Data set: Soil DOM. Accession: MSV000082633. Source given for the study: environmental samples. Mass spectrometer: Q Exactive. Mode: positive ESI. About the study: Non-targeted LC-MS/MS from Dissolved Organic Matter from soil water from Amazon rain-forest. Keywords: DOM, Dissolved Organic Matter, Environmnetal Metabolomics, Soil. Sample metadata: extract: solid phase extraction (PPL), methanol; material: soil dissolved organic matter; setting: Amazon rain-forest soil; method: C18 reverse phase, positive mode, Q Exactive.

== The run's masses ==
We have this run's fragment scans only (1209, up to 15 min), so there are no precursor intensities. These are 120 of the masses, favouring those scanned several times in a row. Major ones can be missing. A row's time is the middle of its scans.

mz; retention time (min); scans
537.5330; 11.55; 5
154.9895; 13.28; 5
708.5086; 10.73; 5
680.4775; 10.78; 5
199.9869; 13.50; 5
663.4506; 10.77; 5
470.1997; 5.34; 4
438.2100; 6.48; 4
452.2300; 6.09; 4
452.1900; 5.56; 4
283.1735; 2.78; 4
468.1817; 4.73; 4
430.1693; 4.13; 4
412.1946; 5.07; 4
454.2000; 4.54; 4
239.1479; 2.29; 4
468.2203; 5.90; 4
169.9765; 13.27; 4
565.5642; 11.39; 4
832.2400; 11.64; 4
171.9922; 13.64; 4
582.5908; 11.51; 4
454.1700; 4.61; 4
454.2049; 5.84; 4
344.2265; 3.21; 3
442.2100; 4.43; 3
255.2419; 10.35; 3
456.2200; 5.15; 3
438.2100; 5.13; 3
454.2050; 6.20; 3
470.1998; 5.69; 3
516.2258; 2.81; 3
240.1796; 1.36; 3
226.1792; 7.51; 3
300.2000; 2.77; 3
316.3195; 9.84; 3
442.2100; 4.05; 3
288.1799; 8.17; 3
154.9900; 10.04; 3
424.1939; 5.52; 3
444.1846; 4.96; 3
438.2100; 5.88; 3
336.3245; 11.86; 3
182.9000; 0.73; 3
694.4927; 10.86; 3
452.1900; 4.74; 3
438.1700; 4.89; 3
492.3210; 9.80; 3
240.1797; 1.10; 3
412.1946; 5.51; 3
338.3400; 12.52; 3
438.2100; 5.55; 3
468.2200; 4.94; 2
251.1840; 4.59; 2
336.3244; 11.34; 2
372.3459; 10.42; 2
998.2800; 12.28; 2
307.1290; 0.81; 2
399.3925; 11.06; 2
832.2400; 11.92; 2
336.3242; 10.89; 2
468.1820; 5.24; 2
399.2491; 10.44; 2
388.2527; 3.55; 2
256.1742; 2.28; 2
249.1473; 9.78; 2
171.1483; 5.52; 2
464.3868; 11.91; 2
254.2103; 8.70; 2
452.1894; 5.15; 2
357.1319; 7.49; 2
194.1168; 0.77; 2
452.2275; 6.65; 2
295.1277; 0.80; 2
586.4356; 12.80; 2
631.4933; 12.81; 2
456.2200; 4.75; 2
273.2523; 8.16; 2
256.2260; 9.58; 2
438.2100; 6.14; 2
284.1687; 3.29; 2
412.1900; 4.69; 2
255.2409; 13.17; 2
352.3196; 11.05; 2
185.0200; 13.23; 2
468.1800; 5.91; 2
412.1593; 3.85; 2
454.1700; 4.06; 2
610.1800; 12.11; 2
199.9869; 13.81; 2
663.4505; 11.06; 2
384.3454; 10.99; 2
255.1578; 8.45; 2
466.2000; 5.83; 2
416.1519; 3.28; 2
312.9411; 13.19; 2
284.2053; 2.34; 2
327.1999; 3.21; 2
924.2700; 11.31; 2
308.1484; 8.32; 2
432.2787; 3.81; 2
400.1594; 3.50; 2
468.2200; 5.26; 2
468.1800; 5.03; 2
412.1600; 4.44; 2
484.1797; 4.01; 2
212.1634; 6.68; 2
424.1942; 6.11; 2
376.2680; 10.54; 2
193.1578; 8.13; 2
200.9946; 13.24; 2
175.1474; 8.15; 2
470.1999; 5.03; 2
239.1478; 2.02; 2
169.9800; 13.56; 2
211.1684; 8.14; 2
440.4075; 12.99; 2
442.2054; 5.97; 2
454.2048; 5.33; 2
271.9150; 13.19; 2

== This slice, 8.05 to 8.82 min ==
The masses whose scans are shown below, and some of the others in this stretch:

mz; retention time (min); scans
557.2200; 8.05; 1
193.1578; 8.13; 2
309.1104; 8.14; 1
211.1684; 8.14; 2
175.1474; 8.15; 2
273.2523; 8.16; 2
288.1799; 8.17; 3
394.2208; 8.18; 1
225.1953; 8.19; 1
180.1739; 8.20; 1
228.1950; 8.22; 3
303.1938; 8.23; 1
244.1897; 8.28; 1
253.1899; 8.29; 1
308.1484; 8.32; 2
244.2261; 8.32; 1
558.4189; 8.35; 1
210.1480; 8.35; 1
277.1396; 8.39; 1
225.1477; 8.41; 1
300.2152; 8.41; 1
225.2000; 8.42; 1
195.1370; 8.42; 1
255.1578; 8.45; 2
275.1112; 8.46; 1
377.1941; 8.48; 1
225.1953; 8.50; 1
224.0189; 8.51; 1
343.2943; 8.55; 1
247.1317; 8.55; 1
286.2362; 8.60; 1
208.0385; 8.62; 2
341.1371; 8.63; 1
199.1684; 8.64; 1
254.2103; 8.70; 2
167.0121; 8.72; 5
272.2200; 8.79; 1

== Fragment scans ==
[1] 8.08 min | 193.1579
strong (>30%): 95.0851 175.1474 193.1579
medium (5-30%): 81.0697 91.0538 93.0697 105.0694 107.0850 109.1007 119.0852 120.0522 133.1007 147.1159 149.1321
Ion formula C13H21O+; adduct and structure open. Possibly formed in the source.
Peak assignments:
- 193.1579: C13H21O+ (precursor)
- 175.1474: C13H19+ (loss of H2O)
- 149.1321: C11H17+ (loss of C2H4O)
- 147.1159: C11H15+ (loss of C2H6O)
- 133.1007: C10H13+ (loss of C3H8O)
- 119.0852: C9H11+ (loss of C4H10O)
- 109.1007: C8H13+ (loss of C5H8O)
- 107.0850: C8H11+ (loss of C5H10O)
- 105.0694: C8H9+ (loss of C5H12O)
- 95.0851: C7H11+ (loss of C6H10O)
- 93.0697: C7H9+ (loss of C6H12O)
- 91.0538: C7H7+ (loss of C6H14O)
- 81.0697: C6H9+ (loss of C7H12O)

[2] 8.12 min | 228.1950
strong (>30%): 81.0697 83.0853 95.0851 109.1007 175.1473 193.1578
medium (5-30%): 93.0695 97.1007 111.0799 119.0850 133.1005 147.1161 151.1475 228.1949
Ion formula C13H26NO2+; adduct and structure open. Likely class: Fatty Acyls.
Peak assignments:
- 228.1949: C13H26NO2+ (precursor)
- 193.1578: C13H21O+ (loss of H2O + NH3)
- 175.1473: C13H19+ (loss of 2 H2O + NH3)
- 151.1475: C11H19+ (loss of C2H7NO2)
- 147.1161: C11H15+
- 133.1005: C10H13+
- 119.0850: C9H11+
- 111.0799: C7H11O+ (loss of C6H15NO)
- 109.1007: C8H13+ (loss of C5H13NO2)
- 97.1007: C7H13+ (loss of C6H13NO2)
- 95.0851: C7H11+ (loss of C6H15NO2)
- 93.0695: C7H9+
- 83.0853: C6H11+ (loss of C7H15NO2)
- 81.0697: C6H9+ (loss of C7H17NO2)

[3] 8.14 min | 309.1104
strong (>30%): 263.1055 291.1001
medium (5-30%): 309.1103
Ion C19H17O4+, likely [M+H]+ of C19H16O4; structure open.
Possible structures for C19H20O6 [M+H-2H2O]+ (probability):
- CC1CC(=O)C2=C(C1)CC(O)C1(O)C2C(=O)c2cccc(O)c2C1O 15%
- not listed 85%
Peak assignments:
- 309.1103: C19H17O4+ (precursor)
- 291.1001: C19H15O3+ (loss of H2O)
- 263.1055: C18H15O2+ (loss of CH2O2)

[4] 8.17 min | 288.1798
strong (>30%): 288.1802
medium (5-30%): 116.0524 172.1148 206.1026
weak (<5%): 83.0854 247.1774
Ion C15H30NS2+, likely [M+H]+ of C15H29NS2; structure open.
Possible structures for C15H29NS2 [M+H]+ (probability):
- cyclohexyl N,N-dibutylcarbamodithioate, CCCCN(CCCC)C(=S)SC1CCCCC1 46%
- not listed 54%
Peak assignments:
- 288.1802: C15H30NS2+ (precursor)
- 206.1026: C9H20NS2+ (loss of C6H10)
- 172.1148: C9H18NS+ (loss of C6H12S)
- 116.0524: C5H10NS+ (loss of C10H20S)
- 83.0854: C6H11+

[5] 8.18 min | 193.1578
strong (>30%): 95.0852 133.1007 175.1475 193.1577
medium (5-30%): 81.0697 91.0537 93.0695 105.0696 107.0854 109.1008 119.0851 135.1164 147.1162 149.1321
Ion formula C13H21O+; adduct and structure open. Possibly formed in the source.
Peak assignments:
- 193.1577: C13H21O+ (precursor)
- 175.1475: C13H19+ (loss of H2O)
- 149.1321: C11H17+ (loss of C2H4O)
- 147.1162: C11H15+ (loss of C2H6O)
- 135.1164: C10H15+ (loss of C3H6O)
- 133.1007: C10H13+ (loss of C3H8O)
- 119.0851: C9H11+ (loss of C4H10O)
- 109.1008: C8H13+ (loss of C5H8O)
- 107.0854: C8H11+ (loss of C5H10O)
- 105.0696: C8H9+ (loss of C5H12O)
- 95.0852: C7H11+ (loss of C6H10O)
- 93.0695: C7H9+ (loss of C6H12O)
- 91.0537: C7H7+ (loss of C6H14O)
- 81.0697: C6H9+ (loss of C7H12O)

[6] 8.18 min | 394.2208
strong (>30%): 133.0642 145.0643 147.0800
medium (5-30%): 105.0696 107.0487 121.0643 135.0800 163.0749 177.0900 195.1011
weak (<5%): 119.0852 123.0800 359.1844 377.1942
Ion C21H32NO6+, likely [M+NH4]+ of C21H28O6; structure open.
Peak assignments:
- 377.1942: C21H29O6+ (loss of NH3)
- 359.1844: C21H27O5+ (loss of H2O + NH3)
- 195.1011: C11H15O3+ (loss of C10H17NO3)
- 177.0900: C11H13O2+
- 163.0749: C10H11O2+
- 147.0800: C10H11O+
- 145.0643: C10H9O+
- 135.0800: C9H11O+
- 133.0642: C9H9O+
- 123.0800: C8H11O+
- 121.0643: C8H9O+
- 119.0852: C9H11+
- 107.0487: C7H7O+
- 105.0696: C8H9+

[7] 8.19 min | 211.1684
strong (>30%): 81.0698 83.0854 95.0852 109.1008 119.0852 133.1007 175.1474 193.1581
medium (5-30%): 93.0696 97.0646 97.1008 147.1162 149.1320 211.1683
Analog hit: 3-hydroxylauric acid | CCCCCCCCCC(O)CC(=O)O | [M+H-H2O]+ | delta +12.0000 | +C. That gives C13H23O2+. The formula is firmer than the structure.
Peak assignments:
- 211.1683: C13H23O2+ (precursor)
- 193.1581: C13H21O+ (loss of H2O)
- 175.1474: C13H19+ (loss of 2 H2O)
- 149.1320: C11H17+ (loss of C2H6O2)
- 147.1162: C11H15+
- 133.1007: C10H13+
- 109.1008: C8H13+ (loss of C5H10O2)
- 97.1008: C7H13+ (loss of C6H10O2)
- 97.0646: C6H9O+ (loss of C7H14O)
- 95.0852: C7H11+ (loss of C6H12O2)
- 93.0696: C7H9+ (loss of C6H14O2)
- 83.0854: C6H11+ (loss of C7H12O2)
- 81.0698: C6H9+ (loss of C7H14O2)

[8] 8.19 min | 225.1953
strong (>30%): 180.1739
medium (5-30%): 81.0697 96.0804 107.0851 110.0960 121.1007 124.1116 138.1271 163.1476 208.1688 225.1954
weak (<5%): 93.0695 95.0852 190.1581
Ion C13H25N2O+, likely [M+H]+ of C13H24N2O; structure open.
Peak assignments:
- 225.1954: C13H25N2O+ (precursor)
- 208.1688: C13H22NO+ (loss of NH3)
- 190.1581: C13H20N+ (loss of H2O + NH3)
- 180.1739: C12H22N+ (loss of CH3NO)
- 163.1476: C12H19+ (loss of CH6N2O)
- 138.1271: C9H16N+ (loss of C4H9NO)
- 124.1116: C8H14N+ (loss of C5H11NO)
- 121.1007: C9H13+ (loss of C4H12N2O)
- 110.0960: C7H12N+ (loss of C6H13NO)
- 107.0851: C8H11+ (loss of C5H14N2O)
- 96.0804: C6H10N+ (loss of C7H15NO)
- 95.0852: C7H11+ (loss of C6H14N2O)
- 93.0695: C7H9+ (loss of C6H16N2O)
- 81.0697: C6H9+ (loss of C7H16N2O)

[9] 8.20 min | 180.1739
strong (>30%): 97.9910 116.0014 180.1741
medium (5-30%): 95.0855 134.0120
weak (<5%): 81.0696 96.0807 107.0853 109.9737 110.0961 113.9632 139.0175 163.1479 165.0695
Ion formula C12H22N+; adduct and structure open. Possibly formed in the source. Some main peaks are unassigned, so the spectrum may be mixed.

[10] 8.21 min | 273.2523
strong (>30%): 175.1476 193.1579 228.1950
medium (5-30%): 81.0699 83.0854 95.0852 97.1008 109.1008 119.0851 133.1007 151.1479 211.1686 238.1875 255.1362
Tentative composition C15H33N2O2+. Another ion of the same compound would help confirm this.
Peak assignments:
- 228.1950: C13H26NO2+ (loss of C2H7N)
- 133.1007: C10H13+
- 119.0851: C9H11+
- 109.1008: C8H13+
- 97.1008: C7H13+ (loss of C8H20N2O2)
- 95.0852: C7H11+
- 83.0854: C6H11+ (loss of C9H22N2O2)
- 81.0699: C6H9+

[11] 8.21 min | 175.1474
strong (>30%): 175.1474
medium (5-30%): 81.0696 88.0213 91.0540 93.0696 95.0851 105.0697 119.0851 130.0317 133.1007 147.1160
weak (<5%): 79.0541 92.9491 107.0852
Ion formula C13H19+; adduct and structure open.
Possible structures for C13H20O [M+H-H2O]+ (probability):
- 2,5,5-trimethyl-1,3,6,7-tetrahydronaphthalen-2-ol, CC1(O)CC=C2C(=CCCC2(C)C)C1 12%
- CC1=CC2=CC(O)CC(C)(C)C2CC1 (in silico) 3%
- not listed 85%
Peak assignments:
- 175.1474: C13H19+ (precursor)
- 147.1160: C11H15+ (loss of C2H4)
- 133.1007: C10H13+ (loss of C3H6)
- 119.0851: C9H11+ (loss of C4H8)
- 107.0852: C8H11+ (loss of C5H8)
- 105.0697: C8H9+ (loss of C5H10)
- 95.0851: C7H11+ (loss of C6H8)
- 93.0696: C7H9+ (loss of C6H10)
- 91.0540: C7H7+ (loss of C6H12)
- 81.0696: C6H9+ (loss of C7H10)
- 79.0541: C6H7+ (loss of C7H12)

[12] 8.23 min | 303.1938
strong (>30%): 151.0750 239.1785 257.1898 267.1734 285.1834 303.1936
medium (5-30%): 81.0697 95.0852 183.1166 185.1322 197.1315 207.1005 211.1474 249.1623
Ion formula C19H27O3+; adduct and structure open.
Possible structures for C19H26O3 [M+H]+ (probability):
- CC12CCCC3(OC1=O)C2CCC12CC(=O)C(CCC13C)C2 4%
- CC1=CCCC2OC2CCC(C)=CC2OC(=O)C(C)=C2CC1 4%
- C=C1C2C3(C)CCCC2(COC3=O)C2CCC3CC12CC3O 3%
- not listed 89%
Peak assignments:
- 303.1936: C19H27O3+ (precursor)
- 285.1834: C19H25O2+ (loss of H2O)
- 267.1734: C19H23O+ (loss of 2 H2O)
- 257.1898: C18H25O+ (loss of CH2O2)
- 249.1623: C19H21+ (loss of 3 H2O)
- 239.1785: C18H23+ (loss of CH2O2 + H2O)
- 211.1474: C16H19+ (loss of C3H8O3)
- 207.1005: C12H15O3+ (loss of C7H12)
- 197.1315: C15H17+ (loss of C4H10O3)
- 185.1322: C14H17+ (loss of C5H10O3)
- 183.1166: C14H15+ (loss of C5H12O3)
- 151.0750: C9H11O2+ (loss of C10H16O)
- 95.0852: C7H11+
- 81.0697: C6H9+

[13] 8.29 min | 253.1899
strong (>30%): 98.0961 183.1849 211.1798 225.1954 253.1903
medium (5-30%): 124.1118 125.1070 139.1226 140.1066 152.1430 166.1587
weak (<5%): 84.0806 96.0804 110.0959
Tentative composition C14H25N2O2+.
Peak assignments:
- 253.1903: C14H25N2O2+ (precursor)
- 225.1954: C13H25N2O+ (loss of CO)
- 211.1798: C12H23N2O+ (loss of C2H2O)
- 183.1849: C11H23N2+ (loss of C3H2O2)
- 166.1587: C11H20N+ (loss of C3H5NO2)
- 152.1430: C10H18N+ (loss of C4H7NO2)
- 140.1066: C8H14NO+ (loss of C6H11NO)
- 139.1226: C8H15N2+ (loss of C6H10O2)
- 125.1070: C7H13N2+ (loss of C7H12O2)
- 124.1118: C8H14N+ (loss of C6H11NO2)
- 110.0959: C7H12N+ (loss of C7H13NO2)
- 98.0961: C6H12N+ (loss of C8H13NO2)
- 84.0806: C5H10N+ (loss of C9H15NO2)

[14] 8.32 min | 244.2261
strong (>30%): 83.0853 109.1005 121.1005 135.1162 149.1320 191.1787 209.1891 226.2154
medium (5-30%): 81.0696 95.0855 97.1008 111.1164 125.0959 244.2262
Ion formula C14H30NO2+; adduct and structure open.
Peak assignments:
- 244.2262: C14H30NO2+ (precursor)
- 226.2154: C14H28NO+ (loss of H2O)
- 209.1891: C14H25O+ (loss of H2O + NH3)
- 191.1787: C14H23+ (loss of 2 H2O + NH3)
- 149.1320: C11H17+
- 125.0959: C8H13O+
- 121.1005: C9H13+
- 111.1164: C8H15+ (loss of C6H15NO2)
- 109.1005: C8H13+
- 97.1008: C7H13+ (loss of C7H17NO2)
- 95.0855: C7H11+
- 83.0853: C6H11+ (loss of C8H19NO2)
- 81.0696: C6H9+

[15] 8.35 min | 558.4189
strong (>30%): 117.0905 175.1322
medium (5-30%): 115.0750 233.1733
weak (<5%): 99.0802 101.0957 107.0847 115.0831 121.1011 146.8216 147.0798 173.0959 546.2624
[M+NH4]+ of C27H56O10; best candidate, uncertain: PPG (9), CC(O)COC(C)COC(C)COC(C)COC(C)COC(C)COC(C)COC(C)COC(C)CO. Likely class: Organooxygen compounds.
Possible structures for C27H56O10 [M+NH4]+ (probability):
- PPG (9), CC(O)COC(C)COC(C)COC(C)COC(C)COC(C)COC(C)COC(C)COC(C)CO 66%
- not listed 34%
Peak assignments:
- 233.1733: C12H25O4+
- 175.1322: C9H19O3+
- 117.0905: C6H13O2+
- 115.0750: C6H11O2+

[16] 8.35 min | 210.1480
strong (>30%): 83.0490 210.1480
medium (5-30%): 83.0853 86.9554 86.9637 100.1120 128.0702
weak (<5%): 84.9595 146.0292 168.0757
Ion formula C12H20NO2+; adduct and structure open.
Peak assignments:
- 210.1480: C12H20NO2+ (precursor)
- 128.0702: C6H10NO2+ (loss of C6H10)
- 100.1120: C6H14N+ (loss of C6H6O2)
- 83.0853: C6H11+ (loss of C6H9NO2)
- 83.0490: C5H7O+ (loss of C7H13NO)

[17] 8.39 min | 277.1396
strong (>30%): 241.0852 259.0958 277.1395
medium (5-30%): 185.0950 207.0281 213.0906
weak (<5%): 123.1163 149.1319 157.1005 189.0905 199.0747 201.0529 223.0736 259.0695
Ion formula C14H22NaO4+; adduct and structure open. Another ion of the same compound would help confirm this.

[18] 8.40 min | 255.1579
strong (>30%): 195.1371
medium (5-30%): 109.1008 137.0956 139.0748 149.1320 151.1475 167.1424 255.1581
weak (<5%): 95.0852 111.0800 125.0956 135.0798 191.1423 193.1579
Ion formula C14H23O4+; adduct and structure open.
Peak assignments:
- 255.1581: C14H23O4+ (precursor)
- 195.1371: C12H19O2+ (loss of C2H4O2)
- 191.1423: C13H19O+ (loss of CH2O2 + H2O)
- 167.1424: C11H19O+ (loss of C3H4O3)
- 151.1475: C11H19+ (loss of C3H4O4)
- 149.1320: C11H17+ (loss of C3H6O4)
- 139.0748: C8H11O2+ (loss of C6H12O2)
- 137.0956: C9H13O+ (loss of C5H10O3)
- 109.1008: C8H13+ (loss of C6H10O4)
- 95.0852: C7H11+ (loss of C7H12O4)

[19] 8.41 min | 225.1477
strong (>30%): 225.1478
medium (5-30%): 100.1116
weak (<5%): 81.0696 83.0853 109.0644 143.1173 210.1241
Tentative composition C13H21O3+. Another ion of the same compound would help confirm this.

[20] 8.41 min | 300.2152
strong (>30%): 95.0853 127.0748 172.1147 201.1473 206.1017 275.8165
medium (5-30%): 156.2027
Tentative composition C16H30NO4+.

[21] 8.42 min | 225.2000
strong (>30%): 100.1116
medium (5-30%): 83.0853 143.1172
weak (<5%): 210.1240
No annotation.

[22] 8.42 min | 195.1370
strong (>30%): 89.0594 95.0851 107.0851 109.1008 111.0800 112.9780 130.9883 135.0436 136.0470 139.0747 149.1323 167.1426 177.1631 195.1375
Ion formula C12H19O2+; adduct and structure open.
Peak assignments:
- 195.1375: C12H19O2+ (precursor)
- 167.1426: C11H19O+ (loss of CO)
- 149.1323: C11H17+ (loss of CH2O2)
- 139.0747: C8H11O2+ (loss of C4H8)
- 111.0800: C7H11O+ (loss of C5H8O)
- 109.1008: C8H13+ (loss of C4H6O2)
- 107.0851: C8H11+ (loss of C4H8O2)
- 95.0851: C7H11+ (loss of C5H8O2)

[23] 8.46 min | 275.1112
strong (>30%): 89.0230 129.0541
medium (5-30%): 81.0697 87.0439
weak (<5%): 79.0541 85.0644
Tentative composition C12H19O7+. Another ion of the same compound would help confirm this.
Peak assignments:
- 129.0541: C6H9O3+ (loss of C6H10O4)
- 89.0230: C3H5O3+ (loss of C9H14O4)
- 87.0439: C4H7O2+ (loss of C8H12O5)
- 81.0697: C6H9+ (loss of C6H10O7)

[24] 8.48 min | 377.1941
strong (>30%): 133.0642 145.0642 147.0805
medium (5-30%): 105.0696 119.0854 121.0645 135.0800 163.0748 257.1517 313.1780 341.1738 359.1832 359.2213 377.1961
Ion C21H29O6+, likely [M+H]+ of C21H28O6; structure open.
Peak assignments:
- 377.1961: C21H29O6+ (precursor)
- 359.1832: C21H27O5+ (loss of H2O)
- 341.1738: C21H25O4+ (loss of 2 H2O)
- 313.1780: C20H25O3+ (loss of CH2O2 + H2O)
- 257.1517: C17H21O2+ (loss of C4H8O4)
- 163.0748: C10H11O2+
- 147.0805: C10H11O+
- 145.0642: C10H9O+
- 135.0800: C9H11O+
- 133.0642: C9H9O+
- 121.0645: C8H9O+
- 119.0854: C9H11+
- 105.0696: C8H9+

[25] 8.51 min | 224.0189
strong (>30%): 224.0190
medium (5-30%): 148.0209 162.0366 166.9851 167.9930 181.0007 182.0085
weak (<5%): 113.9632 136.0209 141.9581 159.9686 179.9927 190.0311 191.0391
Likely 1-(1,3-benzothiazol-2-ylsulfanyl)propan-2-one, CC(=O)CSc1nc2ccccc2s1 (C10H9NOS2, [M+H]+). Likely class: Benzothiazoles.
Possible structures for C10H9NOS2 [M+H]+ (probability):
- 1-(1,3-benzothiazol-2-ylsulfanyl)propan-2-one, CC(=O)CSc1nc2ccccc2s1 76%
- not listed 24%
Peak assignments:
- 224.0190: C10H10NOS2+ (precursor)
- 191.0391: C10H9NOS+•
- 190.0311: C10H8NOS+ (loss of H2S)
- 182.0085: C8H8NS2+ (loss of C2H2O)
- 181.0007: C8H7NS2+•
- 179.9927: C8H6NS2+ (loss of C2H4O)
- 167.9930: C7H6NS2+ (*Sc1nc2ccccc2s1)
- 166.9851: C7H5NS2+•
- 162.0366: C9H8NS+ (loss of CH2OS)
- 148.0209: C8H6NS+ (loss of C2H4OS)
- 136.0209: C7H6NS+ (*c1nc2ccccc2s1)

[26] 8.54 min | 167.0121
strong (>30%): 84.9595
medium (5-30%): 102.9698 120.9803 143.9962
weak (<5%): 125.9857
Likely inorganic or metal-containing ion.

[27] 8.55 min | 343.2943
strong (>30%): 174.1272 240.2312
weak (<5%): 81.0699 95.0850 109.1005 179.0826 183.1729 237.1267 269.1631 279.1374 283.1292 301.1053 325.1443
Ion formula C19H39N2O3+; adduct and structure open. Likely class: Carboxylic acids and derivatives.
Peak assignments:
- 240.2312: C15H30NO+ (loss of C4H9NO2)
- 174.1272: C12H16N+

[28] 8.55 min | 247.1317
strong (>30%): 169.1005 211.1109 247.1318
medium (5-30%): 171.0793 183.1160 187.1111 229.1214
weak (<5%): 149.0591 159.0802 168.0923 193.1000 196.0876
Ion formula C15H19O3+; adduct and structure open.
Peak assignments:
- 247.1318: C15H19O3+ (precursor)
- 229.1214: C15H17O2+ (loss of H2O)
- 211.1109: C15H15O+ (loss of 2 H2O)
- 193.1000: C15H13+ (loss of 3 H2O)
- 187.1111: C13H15O+ (loss of C2H4O2)
- 183.1160: C14H15+ (loss of CH2O2 + H2O)
- 171.0793: C12H11O+ (loss of C3H8O2)
- 169.1005: C13H13+ (loss of C2H6O3)

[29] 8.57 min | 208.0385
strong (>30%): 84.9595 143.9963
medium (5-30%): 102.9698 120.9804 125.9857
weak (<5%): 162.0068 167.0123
Likely calcium adduct ion: CaC7H10N3O2+.

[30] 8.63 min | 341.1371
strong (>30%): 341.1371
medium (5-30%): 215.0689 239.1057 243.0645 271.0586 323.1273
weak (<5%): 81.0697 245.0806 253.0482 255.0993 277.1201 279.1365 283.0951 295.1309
Ion formula C20H21O5+; adduct and structure open.
Peak assignments:
- 341.1371: C20H21O5+ (precursor)
- 323.1273: C20H19O4+ (loss of H2O)
- 295.1309: C19H19O3+ (loss of CH2O2)
- 283.0951: C17H15O4+ (loss of C3H6O)
- 279.1365: C19H19O2+ (loss of CH2O3)
- 277.1201: C19H17O2+ (loss of CH2O2 + H2O)
- 271.0586: C15H11O5+ (loss of C5H10)
- 253.0482: C15H9O4+ (loss of C5H12O)
- 245.0806: C14H13O4+ (loss of C6H8O)
- 243.0645: C14H11O4+ (loss of C6H10O)
- 239.1057: C16H15O2+ (loss of C4H6O3)
- 215.0689: C13H11O3+ (loss of C7H10O2)
- 81.0697: C6H9+

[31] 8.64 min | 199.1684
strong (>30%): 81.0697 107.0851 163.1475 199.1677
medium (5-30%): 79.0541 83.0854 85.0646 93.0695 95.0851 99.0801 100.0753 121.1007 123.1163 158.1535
Ion formula C12H23O2+; adduct and structure open.
Peak assignments:
- 199.1677: C12H23O2+ (precursor)
- 163.1475: C12H19+ (loss of 2 H2O)
- 123.1163: C9H15+ (loss of C3H8O2)
- 121.1007: C9H13+
- 107.0851: C8H11+
- 99.0801: C6H11O+ (loss of C6H12O)
- 95.0851: C7H11+ (loss of C5H12O2)
- 93.0695: C7H9+
- 85.0646: C5H9O+ (loss of C7H14O)
- 83.0854: C6H11+ (loss of C6H12O2)
- 81.0697: C6H9+ (loss of C6H14O2)
- 79.0541: C6H7+

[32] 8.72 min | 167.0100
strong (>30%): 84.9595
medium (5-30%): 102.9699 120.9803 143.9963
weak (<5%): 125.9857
Likely calcium adduct ion: CaC3H8N2O2Na+.

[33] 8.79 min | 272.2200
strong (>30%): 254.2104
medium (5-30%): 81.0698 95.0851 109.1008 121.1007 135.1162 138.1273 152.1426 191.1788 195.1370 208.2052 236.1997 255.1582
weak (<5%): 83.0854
Ion C15H30NO3+, likely [M+H]+ of C15H29NO3; structure open.
Possible structures for C15H29NO3 [M+H]+ (probability):
- 15-amino-15-oxopentadecanoic acid, NC(=O)CCCCCCCCCCCCCC(=O)O (in silico) 16%
- not listed 84%
Peak assignments:
- 254.2104: C15H28NO2+ (loss of H2O)
- 236.1997: C15H26NO+ (loss of 2 H2O)
- 208.2052: C14H26N+ (loss of CH2O2 + H2O)
- 195.1370: C12H19O2+
- 191.1788: C14H23+
- 152.1426: C10H18N+ (loss of C5H12O3)
- 138.1273: C9H16N+ (loss of C6H14O3)
- 135.1162: C10H15+
- 121.1007: C9H13+
- 109.1008: C8H13+ (loss of C7H17NO3)
- 95.0851: C7H11+ (loss of C8H19NO3)
- 83.0854: C6H11+ (loss of C9H19NO3)
- 81.0698: C6H9+ (loss of C9H21NO3)

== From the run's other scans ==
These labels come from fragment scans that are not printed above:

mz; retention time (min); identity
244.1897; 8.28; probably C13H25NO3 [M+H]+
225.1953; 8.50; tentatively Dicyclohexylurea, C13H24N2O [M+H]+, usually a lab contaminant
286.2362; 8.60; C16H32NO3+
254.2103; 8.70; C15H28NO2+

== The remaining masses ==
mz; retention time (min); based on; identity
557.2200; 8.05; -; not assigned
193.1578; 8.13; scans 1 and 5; C13H21O+
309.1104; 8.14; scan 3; probably C19H16O4 [M+H]+
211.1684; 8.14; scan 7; C13H23O2+
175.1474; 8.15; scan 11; C13H19+
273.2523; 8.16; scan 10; tentatively C15H33N2O2+
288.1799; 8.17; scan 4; probably C15H29NS2 [M+H]+
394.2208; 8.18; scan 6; probably C21H28O6 [M+NH4]+
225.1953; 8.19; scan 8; probably C13H24N2O [M+H]+
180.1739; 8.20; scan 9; probably C12H22N+ (the spectrum may be mixed)
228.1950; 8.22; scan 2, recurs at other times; C13H26NO2+ (perhaps background, or a peak's tail)
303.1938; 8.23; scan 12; C19H27O3+
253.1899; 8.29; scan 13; tentatively C14H25N2O2+
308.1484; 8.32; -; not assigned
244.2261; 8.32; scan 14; C14H30NO2+
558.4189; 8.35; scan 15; tentatively PPG (9), C27H56O10 [M+NH4]+, usually a lab contaminant
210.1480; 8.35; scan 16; C12H20NO2+
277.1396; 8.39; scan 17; probably C14H22NaO4+
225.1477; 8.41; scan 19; tentatively C13H21O3+
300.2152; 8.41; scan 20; tentatively C16H30NO4+
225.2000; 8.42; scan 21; not assigned
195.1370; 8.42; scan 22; C12H19O2+
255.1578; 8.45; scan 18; C14H23O4+
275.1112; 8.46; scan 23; tentatively C12H19O7+
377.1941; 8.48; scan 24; probably C21H28O6 [M+H]+
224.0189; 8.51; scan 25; likely 1-(1,3-benzothiazol-2-ylsulfanyl)propan-2-one, C10H9NOS2 [M+H]+, usually a lab contaminant
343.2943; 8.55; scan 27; C19H39N2O3+
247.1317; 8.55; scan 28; C15H19O3+
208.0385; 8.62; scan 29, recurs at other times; probably a calcium adduct ion (perhaps background, or a peak's tail)
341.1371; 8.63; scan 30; C20H21O5+
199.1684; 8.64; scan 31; C12H23O2+
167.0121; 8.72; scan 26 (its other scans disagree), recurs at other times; probably an inorganic or metal-containing ion (perhaps background, or a peak's tail)
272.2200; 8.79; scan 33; probably C15H29NO3 [M+H]+